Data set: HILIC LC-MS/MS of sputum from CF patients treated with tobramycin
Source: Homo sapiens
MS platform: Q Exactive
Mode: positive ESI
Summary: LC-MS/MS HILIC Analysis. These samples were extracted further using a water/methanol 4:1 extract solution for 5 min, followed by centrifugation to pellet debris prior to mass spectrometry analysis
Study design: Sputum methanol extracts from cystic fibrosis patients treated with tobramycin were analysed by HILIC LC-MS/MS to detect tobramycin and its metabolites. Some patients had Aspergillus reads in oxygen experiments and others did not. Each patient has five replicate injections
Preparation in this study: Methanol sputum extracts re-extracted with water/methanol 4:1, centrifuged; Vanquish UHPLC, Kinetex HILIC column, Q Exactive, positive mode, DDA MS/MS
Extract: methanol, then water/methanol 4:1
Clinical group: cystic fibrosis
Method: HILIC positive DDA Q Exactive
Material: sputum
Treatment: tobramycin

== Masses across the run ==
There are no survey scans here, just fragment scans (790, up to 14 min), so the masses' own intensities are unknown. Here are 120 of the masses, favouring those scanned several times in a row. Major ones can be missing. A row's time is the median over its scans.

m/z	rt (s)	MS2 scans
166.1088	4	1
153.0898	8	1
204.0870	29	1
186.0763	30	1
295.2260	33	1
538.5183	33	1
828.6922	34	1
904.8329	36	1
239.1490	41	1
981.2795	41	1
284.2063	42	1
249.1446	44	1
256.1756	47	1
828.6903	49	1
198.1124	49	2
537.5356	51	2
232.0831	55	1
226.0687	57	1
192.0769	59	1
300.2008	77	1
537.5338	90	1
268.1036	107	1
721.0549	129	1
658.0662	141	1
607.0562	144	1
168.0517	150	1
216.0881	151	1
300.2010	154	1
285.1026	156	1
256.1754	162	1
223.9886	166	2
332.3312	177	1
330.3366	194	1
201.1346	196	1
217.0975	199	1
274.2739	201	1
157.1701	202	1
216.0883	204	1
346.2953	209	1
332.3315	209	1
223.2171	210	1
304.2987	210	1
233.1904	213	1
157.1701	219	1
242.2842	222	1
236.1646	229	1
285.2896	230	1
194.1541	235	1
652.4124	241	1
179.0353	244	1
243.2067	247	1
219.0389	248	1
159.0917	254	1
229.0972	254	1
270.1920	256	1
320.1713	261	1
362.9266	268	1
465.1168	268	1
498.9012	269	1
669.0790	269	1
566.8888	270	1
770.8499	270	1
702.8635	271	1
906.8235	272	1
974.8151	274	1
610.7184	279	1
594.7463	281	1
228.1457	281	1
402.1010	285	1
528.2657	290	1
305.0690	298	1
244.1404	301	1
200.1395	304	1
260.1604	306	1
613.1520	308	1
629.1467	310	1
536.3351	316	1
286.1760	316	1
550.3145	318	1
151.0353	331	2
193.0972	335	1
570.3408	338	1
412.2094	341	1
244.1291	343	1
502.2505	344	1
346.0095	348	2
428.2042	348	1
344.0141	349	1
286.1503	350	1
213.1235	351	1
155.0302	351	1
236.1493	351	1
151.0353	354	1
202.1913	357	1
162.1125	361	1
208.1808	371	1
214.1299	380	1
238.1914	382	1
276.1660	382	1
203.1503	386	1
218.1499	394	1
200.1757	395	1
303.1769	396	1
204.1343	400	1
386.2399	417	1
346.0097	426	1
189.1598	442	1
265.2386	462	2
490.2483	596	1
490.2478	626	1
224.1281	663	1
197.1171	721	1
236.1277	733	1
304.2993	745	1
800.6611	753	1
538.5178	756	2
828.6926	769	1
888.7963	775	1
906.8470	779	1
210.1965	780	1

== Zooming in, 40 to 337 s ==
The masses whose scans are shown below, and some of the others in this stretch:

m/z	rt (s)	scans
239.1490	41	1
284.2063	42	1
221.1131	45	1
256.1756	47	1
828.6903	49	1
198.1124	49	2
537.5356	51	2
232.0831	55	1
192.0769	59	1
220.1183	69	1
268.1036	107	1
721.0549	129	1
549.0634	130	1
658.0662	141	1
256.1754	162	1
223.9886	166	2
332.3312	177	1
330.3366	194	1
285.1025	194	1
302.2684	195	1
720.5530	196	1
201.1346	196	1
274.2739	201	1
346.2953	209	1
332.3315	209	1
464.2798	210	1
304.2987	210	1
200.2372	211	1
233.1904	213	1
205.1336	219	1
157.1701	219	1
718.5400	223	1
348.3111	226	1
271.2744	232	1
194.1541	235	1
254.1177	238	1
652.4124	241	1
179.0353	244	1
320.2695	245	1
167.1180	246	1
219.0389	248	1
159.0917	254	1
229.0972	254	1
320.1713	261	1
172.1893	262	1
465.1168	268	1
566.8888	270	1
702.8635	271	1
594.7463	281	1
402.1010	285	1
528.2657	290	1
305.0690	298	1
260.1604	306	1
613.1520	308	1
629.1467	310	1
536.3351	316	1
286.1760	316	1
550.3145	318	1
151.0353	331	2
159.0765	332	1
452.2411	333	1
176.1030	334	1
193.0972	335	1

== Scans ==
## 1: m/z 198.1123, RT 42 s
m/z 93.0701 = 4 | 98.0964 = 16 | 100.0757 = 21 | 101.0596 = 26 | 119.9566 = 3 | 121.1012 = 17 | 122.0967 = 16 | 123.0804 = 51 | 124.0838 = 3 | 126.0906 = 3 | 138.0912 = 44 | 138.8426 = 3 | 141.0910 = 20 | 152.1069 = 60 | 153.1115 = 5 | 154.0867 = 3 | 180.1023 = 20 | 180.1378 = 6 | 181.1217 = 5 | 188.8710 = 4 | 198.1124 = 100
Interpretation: C10H16NO3+; most likely C10H15NO3 as [M+H]+. No structure assigned. Confidence 0.72.
Assigned peaks: 93.0701: C7H9+ | 98.0964: C6H12N+ | 100.0757: C5H10NO+ (loss of C5H6O2) | 101.0596: C5H9O2+ (loss of C5H7NO) | 121.1012: C9H13+ (loss of CH3NO3) | 122.0967: C8H12N+ (loss of C2H4O3) | 123.0804: C8H11O+ (loss of C2H5NO2) | 126.0906: C7H12NO+ (loss of C3H4O2) | 138.0912: C8H12NO+ (loss of C2H4O2) | 141.0910: C8H13O2+ (loss of C2H3NO) | 152.1069: C9H14NO+ (loss of CH2O2) | 154.0867: C8H12NO2+ (loss of C2H4O) | 180.1023: C10H14NO2+ (loss of H2O) | 198.1124: C10H16NO3+ (precursor)
Chance of each structure for C10H15NO3 [M+H]+: 9% 1,6-octadienoylglycine, CC=CCCCC(C=O)=NCC(=O)O | 91% none of these

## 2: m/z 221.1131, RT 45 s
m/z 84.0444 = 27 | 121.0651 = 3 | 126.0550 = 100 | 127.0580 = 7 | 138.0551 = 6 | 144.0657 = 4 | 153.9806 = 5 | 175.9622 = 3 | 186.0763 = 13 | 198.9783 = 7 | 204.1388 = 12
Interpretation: Ion formula C8H17N2O5+; adduct and structure open. Confidence 1.00.
Assigned peaks: 84.0444: C4H6NO+ | 126.0550: C6H8NO2+ | 138.0551: C7H8NO2+ | 144.0657: C6H10NO3+ (loss of C2H7NO2) | 186.0763: C8H12NO4+ (loss of H2O + NH3)
Chance of each structure: 22% 2-acetamido-2-deoxy-beta-d-glucosylamine, CC(=O)NC1C(N)OC(CO)C(O)C1O as [M+H]+ | 12% CC(=O)NC1C2OCC(O2)C(O)C1O as [M+NH4]+ | 4% CC(=O)NC1C(O)OC2COC1C2O as [M+NH4]+ | 4% 2-Acetamidoglucal, CC(=O)NC1=COC(CO)C(O)C1O as [M+NH4]+ | 58% none of these

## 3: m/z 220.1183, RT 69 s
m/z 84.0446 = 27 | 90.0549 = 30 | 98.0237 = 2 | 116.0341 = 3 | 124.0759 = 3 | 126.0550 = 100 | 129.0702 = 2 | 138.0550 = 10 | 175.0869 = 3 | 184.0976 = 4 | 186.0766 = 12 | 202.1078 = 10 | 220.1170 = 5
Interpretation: C9H18NO5+; most likely C9H17NO5 as [M+H]+. No structure assigned. Confidence 1.00.
Assigned peaks: 84.0446: C4H6NO+ | 90.0549: C3H8NO2+ | 126.0550: C6H8NO2+ | 138.0550: C7H8NO2+ | 186.0766: C8H12NO4+ | 202.1078: C9H16NO4+ (loss of H2O) | 220.1170: C9H18NO5+ (precursor)

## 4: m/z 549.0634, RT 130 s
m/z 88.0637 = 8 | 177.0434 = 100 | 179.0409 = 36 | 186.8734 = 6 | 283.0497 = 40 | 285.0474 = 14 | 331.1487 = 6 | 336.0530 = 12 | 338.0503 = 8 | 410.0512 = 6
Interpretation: Tentative formulas, best first: C14H23N4O15P2+, score 0.51. The first would be C14H22N4O15P2 as [M+H]+. If C14H23N4O15P2+: assigned product ions: 410.0512 C12H18N3O9P2+, 338.0503 C6H18N3O9P2+, 177.0434 C3H15O4P2+.

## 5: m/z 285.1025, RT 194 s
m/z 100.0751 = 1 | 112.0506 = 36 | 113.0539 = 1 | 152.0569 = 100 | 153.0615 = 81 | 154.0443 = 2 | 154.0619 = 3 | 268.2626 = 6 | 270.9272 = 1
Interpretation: C10H14N5O5+; most likely C10H13N5O5 as [M+H]+. No structure assigned. What was isolated is the M+1 isotope of that ion. Confidence 0.80.

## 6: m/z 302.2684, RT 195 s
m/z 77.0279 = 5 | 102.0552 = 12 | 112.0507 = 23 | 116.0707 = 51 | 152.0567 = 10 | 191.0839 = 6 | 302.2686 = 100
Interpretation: Low-mass fragments fit 116.0707 C5H10NO2+, 102.0552 C4H8NO2+.

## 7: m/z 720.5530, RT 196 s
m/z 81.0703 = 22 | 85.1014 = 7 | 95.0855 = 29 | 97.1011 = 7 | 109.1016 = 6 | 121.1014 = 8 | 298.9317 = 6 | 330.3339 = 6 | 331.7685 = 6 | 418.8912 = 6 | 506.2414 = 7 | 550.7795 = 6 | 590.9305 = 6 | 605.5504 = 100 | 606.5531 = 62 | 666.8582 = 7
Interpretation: Ion formula C39H79NO8P+; adduct and structure open. Confidence 0.99.
Assigned peaks: 81.0703: C6H9+ | 85.1014: C6H13+ | 95.0855: C7H11+ | 97.1011: C7H13+ | 109.1016: C8H13+ | 121.1014: C9H13+

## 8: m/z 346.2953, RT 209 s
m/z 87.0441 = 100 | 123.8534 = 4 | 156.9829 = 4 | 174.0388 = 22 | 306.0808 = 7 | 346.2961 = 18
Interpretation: Tentative formulas, best first: C19H40NO4+, score 0.21. Low-mass fragments fit 87.0441 C4H7O2+.

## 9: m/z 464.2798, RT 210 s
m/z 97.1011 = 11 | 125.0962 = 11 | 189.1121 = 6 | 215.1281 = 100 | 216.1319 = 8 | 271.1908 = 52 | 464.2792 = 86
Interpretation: Formula only (level 4): C29H37NO4, [M+H]+.
Assigned peaks: 97.1011: C7H13+ | 125.0962: C8H13O+ | 189.1121: C9H17O4+ | 215.1281: C11H19O4+ | 271.1908: C15H27O4+ | 464.2792: C29H38NO4+ (precursor)

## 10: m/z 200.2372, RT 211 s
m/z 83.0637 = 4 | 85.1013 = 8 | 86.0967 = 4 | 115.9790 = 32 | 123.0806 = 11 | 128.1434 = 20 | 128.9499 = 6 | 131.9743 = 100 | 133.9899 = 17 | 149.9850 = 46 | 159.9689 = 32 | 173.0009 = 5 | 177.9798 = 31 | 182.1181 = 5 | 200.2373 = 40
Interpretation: Best ion formula, uncertain: C13H30N+. This spectrum alone may not be enough to confirm it. Much of the strong signal is not assigned to this ion.

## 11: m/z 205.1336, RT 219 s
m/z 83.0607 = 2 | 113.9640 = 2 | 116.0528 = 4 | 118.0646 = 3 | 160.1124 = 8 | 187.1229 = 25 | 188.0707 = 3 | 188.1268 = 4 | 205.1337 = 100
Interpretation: Ion formula C12H17N2O+; adduct and structure open. Confidence 0.99.
Assigned peaks: 83.0607: C4H7N2+ | 118.0646: C8H8N+ (loss of C4H9NO) | 160.1124: C11H14N+ (loss of CH3NO) | 187.1229: C12H15N2+ (loss of H2O) | 205.1337: C12H17N2O+ (precursor)

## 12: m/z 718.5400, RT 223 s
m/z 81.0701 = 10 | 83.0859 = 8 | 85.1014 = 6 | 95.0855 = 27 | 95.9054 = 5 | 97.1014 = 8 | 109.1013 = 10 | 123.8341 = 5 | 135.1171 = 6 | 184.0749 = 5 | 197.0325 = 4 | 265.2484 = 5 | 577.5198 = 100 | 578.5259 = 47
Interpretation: Ion formula C39H77NO8P+; adduct and structure open. Confidence 1.00. Class: Glycerophospholipids.
Assigned peaks: 81.0701: C6H9+ | 83.0859: C6H11+ | 85.1014: C6H13+ | 95.0855: C7H11+ | 97.1014: C7H13+ | 109.1013: C8H13+ | 135.1171: C10H15+ | 184.0749: C12H10NO+ | 577.5198: C37H69O4+

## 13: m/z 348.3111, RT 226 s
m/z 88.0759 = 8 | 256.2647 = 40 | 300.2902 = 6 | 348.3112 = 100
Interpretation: Best ion formula, uncertain: C19H42NO4+.

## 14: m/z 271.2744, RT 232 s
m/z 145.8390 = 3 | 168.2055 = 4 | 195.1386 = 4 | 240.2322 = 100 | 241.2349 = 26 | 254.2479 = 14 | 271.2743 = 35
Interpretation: C16H35N2O+; most likely C16H34N2O as [M+H]+. No structure assigned. Confidence 1.00.
Assigned peaks: 240.2322: C15H30NO+ (loss of CH5N) | 254.2479: C16H32NO+ (loss of NH3) | 271.2743: C16H35N2O+ (precursor)

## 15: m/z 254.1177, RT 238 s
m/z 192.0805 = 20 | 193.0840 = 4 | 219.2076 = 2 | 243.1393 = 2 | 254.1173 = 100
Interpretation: Ion formula C16H16NO2+; adduct and structure open. Confidence 0.98.
Assigned peaks: 192.0805: C14H10N+ (loss of C2H6O2) | 254.1173: C16H16NO2+ (precursor)
Chance of each structure for C16H15NO2 [M+H]+: 13% 5-methyl-3,4-diphenyl-4H-1,2-oxazol-5-ol, CC1(O)ON=C(c2ccccc2)C1c1ccccc1 | 87% none of these

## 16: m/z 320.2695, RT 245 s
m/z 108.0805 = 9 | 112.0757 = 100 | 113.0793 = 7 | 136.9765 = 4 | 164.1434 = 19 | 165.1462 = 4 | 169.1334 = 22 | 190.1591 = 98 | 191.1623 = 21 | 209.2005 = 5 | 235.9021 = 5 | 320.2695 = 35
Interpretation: Formula C19H33N3O ([M+H]+), rings plus double bonds: 5. No structure assigned.
Assigned peaks: 108.0805: C7H10N+ | 112.0757: C6H10NO+ | 164.1434: C11H18N+ | 169.1334: C9H17N2O+ | 190.1591: C13H20N+ | 209.2005: C13H25N2+ | 320.2695: C19H34N3O+ (precursor)

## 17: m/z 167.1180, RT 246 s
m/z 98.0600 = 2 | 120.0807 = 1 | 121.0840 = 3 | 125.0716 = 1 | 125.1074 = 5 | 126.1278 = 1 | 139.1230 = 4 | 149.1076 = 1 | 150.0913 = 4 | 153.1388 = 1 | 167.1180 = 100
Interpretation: C9H15N2O+; most likely C9H14N2O as [M+H]+. No structure assigned. Confidence 0.72.
Assigned peaks: 98.0600: C5H8NO+ (loss of C4H7N) | 120.0807: C8H10N+ (loss of CH5NO) | 125.0716: C6H9N2O+ (loss of C3H6) | 125.1074: C7H13N2+ (loss of C2H2O) | 139.1230: C8H15N2+ (loss of CO) | 149.1076: C9H13N2+ (loss of H2O) | 150.0913: C9H12NO+ (loss of NH3) | 167.1180: C9H15N2O+ (precursor)

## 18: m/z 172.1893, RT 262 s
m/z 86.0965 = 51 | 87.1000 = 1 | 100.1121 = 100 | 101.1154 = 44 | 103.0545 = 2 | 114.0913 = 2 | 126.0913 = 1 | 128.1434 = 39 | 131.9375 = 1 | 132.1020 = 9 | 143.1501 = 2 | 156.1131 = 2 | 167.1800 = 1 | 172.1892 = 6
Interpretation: C10H23N2+; most likely C10H22N2 as [M+H]+. No structure assigned. What was isolated is the M+1 isotope of that ion. Confidence 0.84.

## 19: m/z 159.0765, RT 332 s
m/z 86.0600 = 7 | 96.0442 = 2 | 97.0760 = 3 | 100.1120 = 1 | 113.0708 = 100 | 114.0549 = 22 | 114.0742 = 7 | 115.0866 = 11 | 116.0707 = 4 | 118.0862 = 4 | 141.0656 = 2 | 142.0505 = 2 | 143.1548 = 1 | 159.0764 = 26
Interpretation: Ion formula C6H11N2O3+; adduct and structure open. Confidence 1.00.
Assigned peaks: 86.0600: C4H8NO+ (loss of C2H3NO2) | 113.0708: C5H9N2O+ (loss of CH2O2) | 114.0549: C5H8NO2+ (loss of CH3NO) | 115.0866: C5H11N2O+ (loss of CO2) | 116.0707: C5H10NO2+ (loss of HNCO) | 159.0764: C6H11N2O3+ (precursor)

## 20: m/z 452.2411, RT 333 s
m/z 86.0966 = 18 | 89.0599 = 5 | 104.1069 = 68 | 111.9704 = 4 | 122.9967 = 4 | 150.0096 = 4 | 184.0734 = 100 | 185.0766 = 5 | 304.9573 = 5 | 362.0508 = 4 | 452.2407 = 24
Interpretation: C20H39NO8P+; most likely C20H38NO8P as [M+H]+. No structure assigned. Confidence 0.82.
Assigned peaks: 86.0966: C5H12N+ | 89.0599: C4H9O2+ | 104.1069: C5H14NO+ | 184.0734: C5H15NO4P+ | 452.2407: C20H39NO8P+ (precursor)

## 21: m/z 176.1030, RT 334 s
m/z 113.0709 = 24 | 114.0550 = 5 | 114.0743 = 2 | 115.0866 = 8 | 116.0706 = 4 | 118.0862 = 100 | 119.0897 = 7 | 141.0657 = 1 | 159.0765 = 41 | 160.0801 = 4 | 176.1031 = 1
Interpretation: Level 3: C6H13N3O3 | [M+H]+ | Citrulline or isomer | NC(=O)NCCCC(N)C(=O)O.
Assigned peaks: 113.0709: C5H9N2O+ (loss of CH5NO2) | 114.0550: C5H8NO2+ (loss of CH6N2O) | 115.0866: C5H11N2O+ (loss of CH3NO2) | 116.0706: C5H10NO2+ (loss of CH4N2O) | 118.0862: C5H12NO2+ (loss of CH2N2O) | 141.0657: C6H9N2O2+ (loss of H2O + NH3) | 159.0765: C6H11N2O3+ (loss of NH3) | 176.1031: C6H14N3O3+ (precursor)

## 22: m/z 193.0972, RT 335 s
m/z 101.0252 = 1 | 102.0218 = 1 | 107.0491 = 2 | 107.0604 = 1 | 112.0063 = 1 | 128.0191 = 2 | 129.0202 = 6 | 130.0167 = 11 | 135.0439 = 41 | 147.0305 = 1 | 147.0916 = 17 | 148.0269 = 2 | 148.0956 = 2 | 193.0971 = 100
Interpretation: Ion formula C10H13N2O2+; adduct and structure open. Confidence 0.95.
Assigned peaks: 107.0491: C7H7O+ (loss of C3H6N2O) | 135.0439: C8H7O2+ (loss of C2H6N2) | 147.0916: C9H11N2+ (loss of CH2O2) | 193.0971: C10H13N2O2+ (precursor)

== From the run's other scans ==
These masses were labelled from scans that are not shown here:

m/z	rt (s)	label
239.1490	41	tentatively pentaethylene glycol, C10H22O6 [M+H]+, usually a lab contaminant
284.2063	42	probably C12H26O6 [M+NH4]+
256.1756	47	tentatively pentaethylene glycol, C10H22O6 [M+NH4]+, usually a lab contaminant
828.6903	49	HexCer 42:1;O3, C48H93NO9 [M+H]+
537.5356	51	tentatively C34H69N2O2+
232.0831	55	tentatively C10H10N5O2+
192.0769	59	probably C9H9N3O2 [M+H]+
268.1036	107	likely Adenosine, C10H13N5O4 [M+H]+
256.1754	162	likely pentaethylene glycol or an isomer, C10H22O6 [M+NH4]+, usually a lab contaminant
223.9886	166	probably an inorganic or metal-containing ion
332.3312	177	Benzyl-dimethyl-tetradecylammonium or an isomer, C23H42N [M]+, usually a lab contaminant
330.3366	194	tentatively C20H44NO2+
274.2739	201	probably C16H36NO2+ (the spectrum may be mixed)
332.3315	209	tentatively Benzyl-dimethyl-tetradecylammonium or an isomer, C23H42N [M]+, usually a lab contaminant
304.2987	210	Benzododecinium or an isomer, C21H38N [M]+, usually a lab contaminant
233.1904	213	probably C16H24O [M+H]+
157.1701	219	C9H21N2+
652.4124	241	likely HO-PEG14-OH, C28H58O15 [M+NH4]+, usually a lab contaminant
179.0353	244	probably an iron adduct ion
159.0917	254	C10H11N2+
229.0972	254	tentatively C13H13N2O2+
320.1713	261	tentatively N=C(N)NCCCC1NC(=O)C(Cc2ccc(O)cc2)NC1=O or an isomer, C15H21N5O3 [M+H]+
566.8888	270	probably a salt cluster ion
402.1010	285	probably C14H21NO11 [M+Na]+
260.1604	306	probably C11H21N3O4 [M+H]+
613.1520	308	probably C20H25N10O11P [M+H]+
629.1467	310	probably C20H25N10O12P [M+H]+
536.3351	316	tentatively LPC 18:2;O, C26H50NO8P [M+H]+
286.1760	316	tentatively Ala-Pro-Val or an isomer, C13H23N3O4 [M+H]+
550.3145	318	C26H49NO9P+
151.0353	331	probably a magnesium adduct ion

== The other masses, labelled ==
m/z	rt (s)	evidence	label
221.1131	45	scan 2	C8H17N2O5+
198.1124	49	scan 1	probably C10H15NO3 [M+H]+
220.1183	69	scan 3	probably C9H17NO5 [M+H]+
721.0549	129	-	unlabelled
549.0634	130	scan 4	unlabelled
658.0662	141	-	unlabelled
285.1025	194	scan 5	perhaps an isotope peak of C10H14N5O5+
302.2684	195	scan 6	unlabelled
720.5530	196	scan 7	C39H79NO8P+
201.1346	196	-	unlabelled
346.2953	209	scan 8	unlabelled
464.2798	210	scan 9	probably C29H37NO4 [M+H]+
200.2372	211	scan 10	tentatively C13H30N+ (the spectrum may be mixed)
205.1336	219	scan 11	C12H17N2O+
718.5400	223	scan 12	C39H77NO8P+
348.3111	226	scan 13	tentatively C19H42NO4+
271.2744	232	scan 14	probably C16H34N2O [M+H]+
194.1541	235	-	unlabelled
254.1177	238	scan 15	C16H16NO2+
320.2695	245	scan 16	probably C19H33N3O [M+H]+
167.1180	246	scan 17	probably C9H14N2O [M+H]+
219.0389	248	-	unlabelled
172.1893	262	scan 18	perhaps an isotope peak of C10H23N2+
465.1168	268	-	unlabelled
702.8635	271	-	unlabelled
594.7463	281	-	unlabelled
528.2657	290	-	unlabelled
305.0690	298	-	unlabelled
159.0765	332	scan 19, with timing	probably [M+H-NH3]+ of the molecule that gives 176.1030 (tentatively Citrulline or an isomer)
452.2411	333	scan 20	probably C20H38NO8P [M+H]+
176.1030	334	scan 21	tentatively Citrulline or an isomer, C6H13N3O3 [M+H]+
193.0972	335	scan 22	C10H13N2O2+

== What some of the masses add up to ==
- At 334 s, 2 masses probably come from one molecule, tentatively Citrulline or an isomer (C6H13N3O3): 176.1030 [M+H]+ and 159.0765 [M+H-NH3]+.